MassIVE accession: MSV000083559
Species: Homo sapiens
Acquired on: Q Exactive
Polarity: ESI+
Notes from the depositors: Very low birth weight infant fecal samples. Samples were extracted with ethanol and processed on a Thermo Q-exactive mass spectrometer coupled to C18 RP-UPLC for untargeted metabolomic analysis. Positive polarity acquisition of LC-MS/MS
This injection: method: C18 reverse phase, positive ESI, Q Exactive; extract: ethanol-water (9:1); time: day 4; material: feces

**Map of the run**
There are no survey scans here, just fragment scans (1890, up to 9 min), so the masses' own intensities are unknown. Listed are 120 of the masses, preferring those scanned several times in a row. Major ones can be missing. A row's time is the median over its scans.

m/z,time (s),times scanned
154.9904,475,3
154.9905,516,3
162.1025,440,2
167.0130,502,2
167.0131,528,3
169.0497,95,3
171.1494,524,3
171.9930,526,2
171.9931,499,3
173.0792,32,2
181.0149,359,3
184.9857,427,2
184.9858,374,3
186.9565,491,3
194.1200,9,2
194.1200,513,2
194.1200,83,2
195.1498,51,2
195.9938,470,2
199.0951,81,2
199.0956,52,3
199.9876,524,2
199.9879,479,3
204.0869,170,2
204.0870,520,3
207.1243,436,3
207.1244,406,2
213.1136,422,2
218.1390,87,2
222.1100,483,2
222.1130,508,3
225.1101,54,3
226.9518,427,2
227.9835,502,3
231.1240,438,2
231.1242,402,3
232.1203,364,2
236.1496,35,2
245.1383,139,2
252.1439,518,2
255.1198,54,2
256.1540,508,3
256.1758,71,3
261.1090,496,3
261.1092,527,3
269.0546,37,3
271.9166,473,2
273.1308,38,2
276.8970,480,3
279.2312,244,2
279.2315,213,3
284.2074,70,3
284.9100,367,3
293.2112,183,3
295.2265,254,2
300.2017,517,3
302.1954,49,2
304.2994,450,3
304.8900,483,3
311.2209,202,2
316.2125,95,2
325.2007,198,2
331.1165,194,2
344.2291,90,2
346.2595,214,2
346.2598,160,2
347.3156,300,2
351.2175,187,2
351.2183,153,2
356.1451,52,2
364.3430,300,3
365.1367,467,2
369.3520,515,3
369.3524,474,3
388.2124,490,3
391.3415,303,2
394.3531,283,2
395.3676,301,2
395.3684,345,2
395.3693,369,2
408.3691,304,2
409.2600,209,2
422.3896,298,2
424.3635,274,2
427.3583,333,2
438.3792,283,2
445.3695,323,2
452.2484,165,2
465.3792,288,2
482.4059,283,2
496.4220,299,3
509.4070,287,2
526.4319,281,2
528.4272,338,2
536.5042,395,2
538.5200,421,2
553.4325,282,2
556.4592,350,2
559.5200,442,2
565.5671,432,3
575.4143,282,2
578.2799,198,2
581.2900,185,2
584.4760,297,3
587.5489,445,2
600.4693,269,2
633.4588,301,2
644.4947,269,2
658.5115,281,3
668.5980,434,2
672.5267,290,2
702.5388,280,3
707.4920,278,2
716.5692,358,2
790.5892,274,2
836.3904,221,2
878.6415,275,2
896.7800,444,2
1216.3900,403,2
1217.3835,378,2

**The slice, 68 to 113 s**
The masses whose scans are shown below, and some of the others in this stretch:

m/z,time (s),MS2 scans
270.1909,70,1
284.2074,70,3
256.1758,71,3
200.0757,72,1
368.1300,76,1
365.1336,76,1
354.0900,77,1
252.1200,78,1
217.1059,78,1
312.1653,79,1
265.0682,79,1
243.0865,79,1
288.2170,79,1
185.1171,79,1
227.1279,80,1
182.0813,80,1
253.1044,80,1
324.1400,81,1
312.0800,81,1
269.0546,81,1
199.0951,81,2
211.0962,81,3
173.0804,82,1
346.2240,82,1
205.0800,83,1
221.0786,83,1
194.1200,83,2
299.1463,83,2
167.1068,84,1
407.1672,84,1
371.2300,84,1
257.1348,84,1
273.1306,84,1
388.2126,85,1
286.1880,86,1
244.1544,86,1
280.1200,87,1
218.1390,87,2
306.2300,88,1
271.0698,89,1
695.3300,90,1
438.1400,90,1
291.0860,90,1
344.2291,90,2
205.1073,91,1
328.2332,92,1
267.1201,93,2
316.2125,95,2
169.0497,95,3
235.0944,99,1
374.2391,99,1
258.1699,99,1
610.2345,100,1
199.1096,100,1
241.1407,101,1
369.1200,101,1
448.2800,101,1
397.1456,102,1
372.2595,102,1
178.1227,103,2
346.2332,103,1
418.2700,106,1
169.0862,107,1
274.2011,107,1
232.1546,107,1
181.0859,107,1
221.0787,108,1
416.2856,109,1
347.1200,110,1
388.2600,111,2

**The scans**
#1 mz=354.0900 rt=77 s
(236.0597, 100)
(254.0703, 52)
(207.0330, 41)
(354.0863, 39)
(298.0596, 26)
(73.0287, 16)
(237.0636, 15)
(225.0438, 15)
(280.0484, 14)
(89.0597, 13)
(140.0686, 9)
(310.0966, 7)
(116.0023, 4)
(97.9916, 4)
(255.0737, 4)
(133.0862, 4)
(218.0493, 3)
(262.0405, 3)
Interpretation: Fragments with one fitting formula: 89.0597 C4H9O2+, 73.0287 C3H5O2+.

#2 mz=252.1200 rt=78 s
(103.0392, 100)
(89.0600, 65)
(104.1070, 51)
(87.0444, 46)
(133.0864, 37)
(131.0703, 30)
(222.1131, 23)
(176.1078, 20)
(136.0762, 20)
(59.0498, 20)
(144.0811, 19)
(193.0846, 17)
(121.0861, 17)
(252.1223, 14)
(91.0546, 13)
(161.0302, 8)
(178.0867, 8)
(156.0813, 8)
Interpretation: Fragments with one fitting formula: 133.0864 C6H13O3+, 121.0861 C5H13O3+, 104.1070 C5H14NO+, 103.0392 C4H7O3+, 89.0600 C4H9O2+, 87.0444 C4H7O2+, 59.0498 C3H7O+. Often a marker: 133.0864 (polyethylene glycol unit), 104.1070 (choline), 89.0600 (polyethylene glycol unit); isomers are possible.

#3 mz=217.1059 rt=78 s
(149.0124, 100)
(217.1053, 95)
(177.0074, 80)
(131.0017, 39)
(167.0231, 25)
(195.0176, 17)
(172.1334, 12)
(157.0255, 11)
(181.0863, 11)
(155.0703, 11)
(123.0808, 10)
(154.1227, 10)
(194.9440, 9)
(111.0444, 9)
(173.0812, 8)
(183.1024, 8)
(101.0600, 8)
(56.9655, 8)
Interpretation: Fragments with one fitting formula: 123.0808 C8H11O+, 111.0444 C6H7O2+, 101.0600 C5H9O2+.

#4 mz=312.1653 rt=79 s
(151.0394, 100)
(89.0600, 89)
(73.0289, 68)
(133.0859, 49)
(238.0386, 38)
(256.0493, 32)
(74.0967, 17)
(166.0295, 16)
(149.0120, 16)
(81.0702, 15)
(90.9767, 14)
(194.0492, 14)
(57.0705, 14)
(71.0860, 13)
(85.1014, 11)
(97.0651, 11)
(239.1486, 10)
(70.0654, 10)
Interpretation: Ion formula probably C12H26NO8+. The call may need more than this one scan. Estimated probability 0.78.
Annotated peaks: m/z 57.0705 C4H9+ | m/z 71.0860 C5H11+ | m/z 73.0289 C3H5O2+ | m/z 81.0702 C6H9+ | m/z 85.1014 C6H13+ | m/z 89.0600 C4H9O2+ | m/z 97.0651 C6H9O+ | m/z 133.0859 C6H13O3+ | m/z 151.0394 C8H7O3+ | m/z 239.1486 C10H23O6+ loss of C2H3NO2

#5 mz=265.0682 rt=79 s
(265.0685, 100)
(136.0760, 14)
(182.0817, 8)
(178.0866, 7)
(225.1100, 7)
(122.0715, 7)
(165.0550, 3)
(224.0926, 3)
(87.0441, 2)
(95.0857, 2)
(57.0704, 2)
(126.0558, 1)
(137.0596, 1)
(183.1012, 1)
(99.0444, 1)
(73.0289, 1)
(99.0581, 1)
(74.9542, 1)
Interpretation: Ion formula probably C11H14NaO6+. A better scan would help confirm this.

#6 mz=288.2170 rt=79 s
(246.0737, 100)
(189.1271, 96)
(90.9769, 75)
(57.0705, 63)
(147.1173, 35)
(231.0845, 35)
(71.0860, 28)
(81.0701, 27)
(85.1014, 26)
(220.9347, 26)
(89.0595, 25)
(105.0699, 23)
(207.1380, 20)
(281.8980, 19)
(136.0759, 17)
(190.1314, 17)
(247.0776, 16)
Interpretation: Ion formula probably C15H30NO4+. A better scan would help confirm this. Estimated probability 0.76.
Annotated peaks: m/z 57.0705 C4H9+ | m/z 71.0860 C5H11+ | m/z 81.0701 C6H9+ | m/z 85.1014 C6H13+ | m/z 105.0699 C8H9+ | m/z 136.0759 C8H10NO+ | m/z 147.1173 C11H15+ | m/z 189.1271 C13H17O+ | m/z 207.1380 C13H19O2+

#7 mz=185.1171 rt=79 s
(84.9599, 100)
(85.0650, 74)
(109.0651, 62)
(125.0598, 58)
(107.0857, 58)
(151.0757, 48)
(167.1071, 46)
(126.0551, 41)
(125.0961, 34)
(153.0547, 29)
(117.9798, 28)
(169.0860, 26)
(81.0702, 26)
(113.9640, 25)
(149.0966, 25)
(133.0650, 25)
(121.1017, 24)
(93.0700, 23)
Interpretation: C10H17O3+; most likely C10H16O3 as [M+H]+. No structure assigned. Estimated probability 0.81.
Annotated peaks: m/z 81.0702 C6H9+ | m/z 85.0650 C5H9O+ | m/z 93.0700 C7H9+ loss of C3H8O3 | m/z 107.0857 C8H11+ loss of C2H6O3 | m/z 109.0651 C7H9O+ loss of C3H8O2 | m/z 121.1017 C9H13+ loss of CH2O2 + H2O | m/z 125.0598 C7H9O2+ loss of C3H8O | m/z 125.0961 C8H13O+ loss of C2H4O2 | m/z 133.0650 C9H9O+ | m/z 149.0966 C10H13O+ loss of 2 H2O | m/z 151.0757 C9H11O2+ | m/z 167.1071 C10H15O2+ loss of H2O | m/z 169.0860 C9H13O3+ loss of CH4

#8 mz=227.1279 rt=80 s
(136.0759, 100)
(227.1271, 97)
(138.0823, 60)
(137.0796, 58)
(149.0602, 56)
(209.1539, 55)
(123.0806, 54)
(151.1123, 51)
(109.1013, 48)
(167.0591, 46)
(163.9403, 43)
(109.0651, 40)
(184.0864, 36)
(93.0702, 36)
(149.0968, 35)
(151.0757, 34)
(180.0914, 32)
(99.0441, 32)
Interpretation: C12H19O4+; most likely C12H18O4 as [M+H]+. No structure assigned. A better scan would help confirm this. Estimated probability 0.87.
Annotated peaks: m/z 93.0702 C7H9+ | m/z 99.0441 C5H7O2+ | m/z 109.0651 C7H9O+ | m/z 109.1013 C8H13+ | m/z 123.0806 C8H11O+ | m/z 149.0602 C9H9O2+ | m/z 149.0968 C10H13O+ loss of C2H6O3 | m/z 151.0757 C9H11O2+ loss of C3H8O2 | m/z 151.1123 C10H15O+ loss of C2H4O3 | m/z 227.1271 C12H19O4+ precursor

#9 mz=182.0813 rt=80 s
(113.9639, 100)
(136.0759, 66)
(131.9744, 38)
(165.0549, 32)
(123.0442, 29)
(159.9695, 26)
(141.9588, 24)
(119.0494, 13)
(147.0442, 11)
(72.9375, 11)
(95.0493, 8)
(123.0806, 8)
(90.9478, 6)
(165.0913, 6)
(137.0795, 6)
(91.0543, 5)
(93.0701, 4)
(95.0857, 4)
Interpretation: Ion formula C9H12NO3+; adduct and structure open. Some main peaks are unassigned, so the spectrum may be mixed.

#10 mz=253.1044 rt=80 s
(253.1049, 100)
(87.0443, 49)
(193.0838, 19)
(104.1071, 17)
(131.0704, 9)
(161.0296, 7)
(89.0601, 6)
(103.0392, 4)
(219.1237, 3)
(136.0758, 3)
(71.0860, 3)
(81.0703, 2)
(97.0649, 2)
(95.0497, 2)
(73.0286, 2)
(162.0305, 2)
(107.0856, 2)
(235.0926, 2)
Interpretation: Ion formula probably C11H18NaO5+. Estimated probability 0.51.
Annotated peaks: m/z 71.0860 C5H11+ | m/z 73.0286 C3H5O2+ | m/z 81.0703 C6H9+ | m/z 87.0443 C4H7O2+ | m/z 89.0601 C4H9O2+ | m/z 95.0497 C6H7O+ | m/z 97.0649 C6H9O+ | m/z 103.0392 C4H7O3+ | m/z 107.0856 C8H11+ | m/z 131.0704 C6H11O3+ | m/z 193.0838 C9H14NaO3+ loss of C2H4O2 | m/z 253.1049 C11H18NaO5+ precursor

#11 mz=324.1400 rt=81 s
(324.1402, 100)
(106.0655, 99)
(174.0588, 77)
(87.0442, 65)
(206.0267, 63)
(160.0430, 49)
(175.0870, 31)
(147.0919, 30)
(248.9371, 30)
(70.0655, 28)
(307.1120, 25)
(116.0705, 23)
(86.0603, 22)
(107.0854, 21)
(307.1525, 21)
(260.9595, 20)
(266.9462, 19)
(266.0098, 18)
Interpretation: Fragments with one fitting formula: 116.0705 C5H10NO2+, 107.0854 C8H11+, 106.0655 C7H8N+, 87.0442 C4H7O2+, 86.0603 C4H8NO+, 70.0655 C4H8N+. Often a marker: 70.0655 (proline immonium); isomers are possible.

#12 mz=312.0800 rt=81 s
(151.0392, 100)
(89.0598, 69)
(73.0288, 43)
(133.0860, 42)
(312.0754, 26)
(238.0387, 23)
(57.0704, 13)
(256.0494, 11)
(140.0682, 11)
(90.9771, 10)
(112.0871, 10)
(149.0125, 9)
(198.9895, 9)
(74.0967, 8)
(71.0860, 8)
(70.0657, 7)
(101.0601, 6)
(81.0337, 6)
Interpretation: Fragments with one fitting formula: 101.0601 C5H9O2+, 89.0598 C4H9O2+, 81.0337 C5H5O+, 74.0967 C4H12N+, 73.0288 C3H5O2+, 71.0860 C5H11+, 70.0657 C4H8N+, 57.0704 C4H9+. Often a marker: 89.0598 (polyethylene glycol unit); isomers are possible. Formula candidates: C10H15N3NaO7+, score 0.13.

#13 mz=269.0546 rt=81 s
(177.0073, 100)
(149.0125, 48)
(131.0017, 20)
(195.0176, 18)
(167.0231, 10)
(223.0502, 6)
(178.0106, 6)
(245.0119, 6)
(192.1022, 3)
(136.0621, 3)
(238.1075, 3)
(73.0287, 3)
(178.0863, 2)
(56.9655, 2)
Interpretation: Reads as metal adduct ion. Estimated probability 0.77.

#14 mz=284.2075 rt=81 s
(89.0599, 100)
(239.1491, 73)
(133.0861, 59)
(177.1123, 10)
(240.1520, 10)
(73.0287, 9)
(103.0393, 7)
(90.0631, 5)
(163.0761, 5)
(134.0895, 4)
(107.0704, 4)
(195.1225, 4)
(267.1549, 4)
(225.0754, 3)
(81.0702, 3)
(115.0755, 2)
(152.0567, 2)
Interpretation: Tentatively 3,6,9,12,15-Pentaoxaheptadecan-1-ol, CCOCCOCCOCCOCCOCCO (C12H26O6, [M+NH4]+). Estimated probability 0.54. Likely class: Organooxygen compounds.
Candidates for C12H26O6 [M+NH4]+, with the chance of each: 3,6,9,12,15-Pentaoxaheptadecan-1-ol, CCOCCOCCOCCOCCOCCO: 54% | not listed: 46%
Annotated peaks: m/z 73.0287 C3H5O2+ | m/z 89.0599 C4H9O2+ | m/z 103.0393 C4H7O3+ | m/z 107.0704 C4H11O3+ | m/z 133.0861 C6H13O3+ | m/z 195.1225 C8H19O5+ loss of C4H11NO | m/z 239.1491 C10H23O6+ loss of C2H7N

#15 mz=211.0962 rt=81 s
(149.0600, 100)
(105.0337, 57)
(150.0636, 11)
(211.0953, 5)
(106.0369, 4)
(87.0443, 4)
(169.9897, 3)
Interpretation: Tentatively 2-(2-Hydroxyethoxy)ethyl benzoate, O=C(OCCOCCO)c1ccccc1 or a related isomer (C11H14O4, [M+H]+). Estimated probability 0.52. Likely class: Benzene and substituted derivatives.
Candidates for C11H14O4 [M+H]+, with the chance of each: 2-(2-Hydroxyethoxy)ethyl benzoate, O=C(OCCOCCO)c1ccccc1: 44% | not listed: 56%
Annotated peaks: m/z 105.0337 C7H5O+ | m/z 149.0600 C9H9O2+ loss of C2H6O2 | m/z 211.0953 C11H15O4+ precursor

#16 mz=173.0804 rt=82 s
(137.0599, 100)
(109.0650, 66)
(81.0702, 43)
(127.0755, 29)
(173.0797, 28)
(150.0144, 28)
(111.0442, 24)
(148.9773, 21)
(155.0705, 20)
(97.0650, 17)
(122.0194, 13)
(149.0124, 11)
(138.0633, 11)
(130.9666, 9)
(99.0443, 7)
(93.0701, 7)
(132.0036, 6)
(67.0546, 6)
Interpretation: C8H13O4+; most likely C8H12O4 as [M+H]+. No structure assigned. Estimated probability 0.80.
Annotated peaks: m/z 67.0546 C5H7+ | m/z 81.0702 C6H9+ loss of C2H4O4 | m/z 93.0701 C7H9+ loss of CH4O4 | m/z 97.0650 C6H9O+ loss of C2H4O3 | m/z 99.0443 C5H7O2+ loss of C3H6O2 | m/z 109.0650 C7H9O+ loss of CH2O2 + H2O | m/z 111.0442 C6H7O2+ loss of C2H6O2 | m/z 127.0755 C7H11O2+ loss of CH2O2 | m/z 137.0599 C8H9O2+ loss of 2 H2O | m/z 155.0705 C8H11O3+ loss of H2O | m/z 173.0797 C8H13O4+ precursor

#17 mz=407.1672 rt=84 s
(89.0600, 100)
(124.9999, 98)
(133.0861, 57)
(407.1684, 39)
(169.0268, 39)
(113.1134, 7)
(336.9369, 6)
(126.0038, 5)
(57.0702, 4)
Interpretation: C14H32O11P+; most likely C14H31O11P as [M+H]+. No structure assigned. Estimated probability 0.98. Likely class: Organic phosphoric acids and derivatives.
Candidates for C14H31O11P [M+H]+, with the chance of each: O=P(O)(O)OCCOCCOCCOCCOCCOCCOCCO (in silico): 20% | not listed: 80%
Annotated peaks: m/z 57.0702 C4H9+ | m/z 89.0600 C4H9O2+ | m/z 124.9999 C2H6O4P+ | m/z 133.0861 C6H13O3+ | m/z 169.0268 C4H10O5P+ | m/z 407.1684 C14H32O11P+ precursor

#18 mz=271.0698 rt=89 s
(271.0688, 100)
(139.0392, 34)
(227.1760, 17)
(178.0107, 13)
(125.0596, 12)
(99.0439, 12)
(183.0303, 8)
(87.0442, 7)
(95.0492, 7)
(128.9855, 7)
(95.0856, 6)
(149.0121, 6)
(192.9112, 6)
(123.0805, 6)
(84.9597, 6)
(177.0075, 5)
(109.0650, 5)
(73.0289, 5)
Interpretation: Fragments with one fitting formula: 139.0392 C7H7O3+, 109.0650 C7H9O+, 87.0442 C4H7O2+, 73.0289 C3H5O2+.

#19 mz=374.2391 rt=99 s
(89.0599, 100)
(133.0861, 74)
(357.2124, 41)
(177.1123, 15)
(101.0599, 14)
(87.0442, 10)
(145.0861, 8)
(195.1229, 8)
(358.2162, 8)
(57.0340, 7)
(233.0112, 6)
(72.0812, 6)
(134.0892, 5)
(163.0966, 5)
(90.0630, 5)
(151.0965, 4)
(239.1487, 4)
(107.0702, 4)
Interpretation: C15H36NO9+; most likely C15H32O9 as [M+NH4]+. No structure assigned. Estimated probability 0.96. Likely class: Glycerolipids.
Candidates for C15H32O9 [M+NH4]+, with the chance of each: 1,3-bis[2-[2-(2-hydroxyethoxy)ethoxy]ethoxy]propan-2-ol, OCCOCCOCCOCC(O)COCCOCCOCCO: 32% | OCCOCCOCC(COCCOCCO)OCCOCCO: 7% | OCCOCCOCCOCCOCCOCCOCC(O)CO: 4% | not listed: 57%
Annotated peaks: m/z 57.0340 C3H5O+ | m/z 87.0442 C4H7O2+ | m/z 89.0599 C4H9O2+ | m/z 101.0599 C5H9O2+ | m/z 107.0702 C4H11O3+ | m/z 133.0861 C6H13O3+ | m/z 145.0861 C7H13O3+ | m/z 151.0965 C6H15O4+ | m/z 163.0966 C7H15O4+ | m/z 177.1123 C8H17O4+ | m/z 195.1229 C8H19O5+ | m/z 239.1487 C10H23O6+ | m/z 357.2124 C15H33O9+ loss of NH3

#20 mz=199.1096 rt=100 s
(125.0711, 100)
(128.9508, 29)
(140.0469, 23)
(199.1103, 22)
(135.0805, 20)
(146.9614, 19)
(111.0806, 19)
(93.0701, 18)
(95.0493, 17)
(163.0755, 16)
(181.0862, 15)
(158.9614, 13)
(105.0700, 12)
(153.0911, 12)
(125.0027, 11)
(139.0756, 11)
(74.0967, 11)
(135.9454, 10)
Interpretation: Fragments with one fitting formula: 105.0700 C8H9+, 93.0701 C7H9+, 74.0967 C4H12N+.

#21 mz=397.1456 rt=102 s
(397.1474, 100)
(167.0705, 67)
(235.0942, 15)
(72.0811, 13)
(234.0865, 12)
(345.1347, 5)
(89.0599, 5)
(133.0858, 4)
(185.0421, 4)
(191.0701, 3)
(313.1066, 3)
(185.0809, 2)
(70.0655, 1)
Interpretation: Tentatively Dihydrosyringin, COc1cc(CCCO)cc(OC)c1OC1OC(CO)C(O)C(O)C1O or a related isomer (C17H26O9, [M+Na]+). Estimated probability 0.51.
Candidates for C17H26O9 [M+Na]+, with the chance of each: Dihydrosyringin, COc1cc(CCCO)cc(OC)c1OC1OC(CO)C(O)C(O)C1O: 41% | not listed: 59%
Annotated peaks: m/z 89.0599 C4H9O2+ | m/z 133.0858 C6H13O3+ | m/z 167.0705 C9H11O3+ | m/z 185.0421 C6H10NaO5+ | m/z 191.0701 C11H11O3+ | m/z 234.0865 C11H15NaO4+• | m/z 235.0942 C11H16NaO4+ | m/z 397.1474 C17H26NaO9+ precursor

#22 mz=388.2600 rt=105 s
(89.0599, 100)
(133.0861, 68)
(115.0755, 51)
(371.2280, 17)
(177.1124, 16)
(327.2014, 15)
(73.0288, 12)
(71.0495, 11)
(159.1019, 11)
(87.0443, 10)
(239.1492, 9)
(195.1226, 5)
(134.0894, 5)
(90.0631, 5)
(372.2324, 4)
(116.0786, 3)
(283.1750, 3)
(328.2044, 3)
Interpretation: Fragments with one fitting formula: 159.1019 C8H15O3+, 89.0599 C4H9O2+, 87.0443 C4H7O2+, 73.0288 C3H5O2+, 71.0495 C4H7O+. Often a marker: 89.0599 (polyethylene glycol unit); isomers are possible. Formula candidates: C20H39NO4P+, score 0.08.

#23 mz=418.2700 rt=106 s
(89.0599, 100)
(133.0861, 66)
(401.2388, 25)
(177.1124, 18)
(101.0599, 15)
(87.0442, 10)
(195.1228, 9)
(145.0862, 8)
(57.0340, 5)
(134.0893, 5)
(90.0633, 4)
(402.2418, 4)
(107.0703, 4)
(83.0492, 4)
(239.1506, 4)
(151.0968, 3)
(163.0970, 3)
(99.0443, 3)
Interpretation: Fragments with one fitting formula: 145.0862 C7H13O3+, 101.0599 C5H9O2+, 89.0599 C4H9O2+, 87.0442 C4H7O2+, 57.0340 C3H5O+. Often a marker: 89.0599 (polyethylene glycol unit); isomers are possible. Formula candidates: C19H42NNaO5P+, score 0.31.

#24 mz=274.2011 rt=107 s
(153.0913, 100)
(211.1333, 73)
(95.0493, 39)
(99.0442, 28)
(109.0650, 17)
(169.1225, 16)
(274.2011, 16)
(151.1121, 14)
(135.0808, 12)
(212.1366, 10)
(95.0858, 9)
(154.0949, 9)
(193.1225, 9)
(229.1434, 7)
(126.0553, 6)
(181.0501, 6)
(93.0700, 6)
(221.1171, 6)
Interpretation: Ion formula probably C14H28NO4+. Estimated probability 0.72.
Annotated peaks: m/z 93.0700 C7H9+ | m/z 95.0493 C6H7O+ | m/z 95.0858 C7H11+ | m/z 99.0442 C5H7O2+ | m/z 109.0650 C7H9O+ | m/z 135.0808 C9H11O+ | m/z 169.1225 C10H17O2+ | m/z 193.1225 C12H17O2+ | m/z 211.1333 C12H19O3+ | m/z 229.1434 C12H21O4+ loss of C2H7N | m/z 274.2011 C14H28NO4+ precursor

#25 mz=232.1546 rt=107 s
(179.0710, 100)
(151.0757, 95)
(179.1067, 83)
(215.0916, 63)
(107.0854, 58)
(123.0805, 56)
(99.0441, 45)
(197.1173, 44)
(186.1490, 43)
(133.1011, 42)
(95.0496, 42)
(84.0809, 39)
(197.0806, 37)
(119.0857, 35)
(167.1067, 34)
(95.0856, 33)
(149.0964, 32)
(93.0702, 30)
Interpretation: Ion formula C11H22NO4+; adduct and structure open. Estimated probability 0.94.
Annotated peaks: m/z 93.0702 C7H9+ | m/z 95.0496 C6H7O+ | m/z 95.0856 C7H11+ | m/z 99.0441 C5H7O2+ | m/z 107.0854 C8H11+ | m/z 119.0857 C9H11+ | m/z 123.0805 C8H11O+ | m/z 133.1011 C10H13+ | m/z 149.0964 C10H13O+ | m/z 151.0757 C9H11O2+ | m/z 167.1067 C10H15O2+ | m/z 179.1067 C11H15O2+ loss of 2 H2O + NH3 | m/z 186.1490 C10H20NO2+ loss of CH2O2 | m/z 197.1173 C11H17O3+ loss of H2O + NH3

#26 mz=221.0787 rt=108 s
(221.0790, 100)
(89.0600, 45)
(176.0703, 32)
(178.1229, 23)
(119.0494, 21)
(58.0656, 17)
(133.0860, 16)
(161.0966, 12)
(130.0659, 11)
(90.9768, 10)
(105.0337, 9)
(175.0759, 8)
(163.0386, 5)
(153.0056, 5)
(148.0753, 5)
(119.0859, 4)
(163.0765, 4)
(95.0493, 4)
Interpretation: Ion formula probably C10H14NaO4+.

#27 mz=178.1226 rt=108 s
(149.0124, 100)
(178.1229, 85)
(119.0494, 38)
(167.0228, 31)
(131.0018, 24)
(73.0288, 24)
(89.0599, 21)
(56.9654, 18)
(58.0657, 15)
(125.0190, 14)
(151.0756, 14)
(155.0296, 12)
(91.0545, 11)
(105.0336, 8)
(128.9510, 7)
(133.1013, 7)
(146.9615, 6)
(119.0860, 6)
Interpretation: Ion formula probably C11H16NO+. Some main peaks are unassigned, so the spectrum may be mixed.

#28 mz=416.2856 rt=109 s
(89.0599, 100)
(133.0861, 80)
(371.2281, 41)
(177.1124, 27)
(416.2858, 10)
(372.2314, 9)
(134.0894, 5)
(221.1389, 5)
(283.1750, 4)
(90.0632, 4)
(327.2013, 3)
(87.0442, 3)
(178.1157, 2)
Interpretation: C18H42NO9+; most likely C18H38O9 as [M+NH4]+. No structure assigned. Estimated probability 0.84. Likely class: Organooxygen compounds.
Candidates for C18H38O9 [M+NH4]+, with the chance of each: 3,6,9,12,15,18,21,24-octaoxahexacosan-1-ol, CCOCCOCCOCCOCCOCCOCCOCCOCCO: 41% | not listed: 59%
Annotated peaks: m/z 89.0599 C4H9O2+ | m/z 133.0861 C6H13O3+ | m/z 177.1124 C8H17O4+ | m/z 221.1389 C10H21O5+ | m/z 283.1750 C12H27O7+ | m/z 371.2281 C16H35O9+ loss of C2H7N | m/z 416.2858 C18H42NO9+ precursor

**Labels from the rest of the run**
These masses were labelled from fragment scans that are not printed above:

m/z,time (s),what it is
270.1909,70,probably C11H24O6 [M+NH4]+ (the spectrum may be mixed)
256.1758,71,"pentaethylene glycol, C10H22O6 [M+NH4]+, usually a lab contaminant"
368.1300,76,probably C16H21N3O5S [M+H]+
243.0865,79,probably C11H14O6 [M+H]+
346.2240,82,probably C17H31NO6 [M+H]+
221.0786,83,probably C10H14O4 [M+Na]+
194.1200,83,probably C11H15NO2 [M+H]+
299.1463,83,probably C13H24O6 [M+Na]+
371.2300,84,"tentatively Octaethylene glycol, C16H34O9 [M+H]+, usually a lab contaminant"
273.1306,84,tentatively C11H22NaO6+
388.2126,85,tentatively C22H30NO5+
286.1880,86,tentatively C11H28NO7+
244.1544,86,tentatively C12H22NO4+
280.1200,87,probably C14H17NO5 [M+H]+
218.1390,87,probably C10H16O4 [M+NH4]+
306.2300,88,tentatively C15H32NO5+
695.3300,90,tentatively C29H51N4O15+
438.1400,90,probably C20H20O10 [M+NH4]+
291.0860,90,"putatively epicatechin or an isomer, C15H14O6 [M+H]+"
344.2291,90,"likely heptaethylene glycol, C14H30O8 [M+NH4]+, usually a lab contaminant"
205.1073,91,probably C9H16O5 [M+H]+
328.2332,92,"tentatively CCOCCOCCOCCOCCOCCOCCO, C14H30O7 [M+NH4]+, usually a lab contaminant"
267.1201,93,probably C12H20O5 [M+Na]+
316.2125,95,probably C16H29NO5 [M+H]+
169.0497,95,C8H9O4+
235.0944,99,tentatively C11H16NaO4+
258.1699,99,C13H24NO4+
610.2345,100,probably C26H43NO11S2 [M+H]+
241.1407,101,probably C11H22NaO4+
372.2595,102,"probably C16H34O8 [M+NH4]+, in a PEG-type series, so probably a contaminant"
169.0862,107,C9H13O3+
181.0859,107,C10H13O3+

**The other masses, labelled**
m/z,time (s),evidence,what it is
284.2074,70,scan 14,"tentatively 3,6,9,12,15-Pentaoxaheptadecan-1-ol, C12H26O6 [M+NH4]+, usually a lab contaminant"
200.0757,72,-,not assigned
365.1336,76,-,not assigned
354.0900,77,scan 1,not assigned
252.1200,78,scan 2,not assigned
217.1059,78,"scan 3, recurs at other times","not assigned (perhaps background, or a peak's tail)"
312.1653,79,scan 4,tentatively C12H26NO8+
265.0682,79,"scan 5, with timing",probably [M+Na]+ of the molecule that gives 243.0865 (C11H14O6)
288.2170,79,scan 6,tentatively C15H30NO4+
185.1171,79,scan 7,probably C10H16O3 [M+H]+
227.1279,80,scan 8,probably C12H18O4 [M+H]+
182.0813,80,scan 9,probably C9H12NO3+ (the spectrum may be mixed)
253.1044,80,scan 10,tentatively C11H18NaO5+
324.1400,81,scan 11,not assigned
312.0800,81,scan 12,not assigned
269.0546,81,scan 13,probably a metal adduct ion
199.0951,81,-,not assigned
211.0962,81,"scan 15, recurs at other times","tentatively 2-(2-Hydroxyethoxy)ethyl benzoate or an isomer, C11H14O4 [M+H]+, usually a lab contaminant (perhaps background, or a peak's tail)"
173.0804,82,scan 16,probably C8H12O4 [M+H]+
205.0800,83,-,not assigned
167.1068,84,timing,probably [M+H-H2O]+ of the molecule that gives 185.1171 (C10H16O3)
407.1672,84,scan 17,probably C14H31O11P [M+H]+
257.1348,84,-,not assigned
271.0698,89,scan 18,not assigned
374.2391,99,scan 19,probably C15H32O9 [M+NH4]+
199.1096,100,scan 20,not assigned
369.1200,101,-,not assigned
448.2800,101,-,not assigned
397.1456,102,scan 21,"tentatively Dihydrosyringin or an isomer, C17H26O9 [M+Na]+"
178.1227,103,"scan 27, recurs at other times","tentatively C11H16NO+ (the spectrum may be mixed) (perhaps background, or a peak's tail)"
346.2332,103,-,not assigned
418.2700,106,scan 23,not assigned
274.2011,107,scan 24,tentatively C14H28NO4+
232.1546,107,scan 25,C11H22NO4+
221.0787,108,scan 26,tentatively C10H14NaO4+
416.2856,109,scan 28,"probably C18H38O9 [M+NH4]+, in a PEG-type series, so probably a contaminant"
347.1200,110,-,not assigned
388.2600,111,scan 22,not assigned

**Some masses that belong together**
- At 79 s, 2 masses probably come from one molecule, C11H14O6: 243.0865 [M+H]+ and 265.0682 [M+Na]+.
- At 79 s, 2 masses probably come from one molecule, C10H16O3: 185.1171 [M+H]+ and 167.1068 [M+H-H2O]+.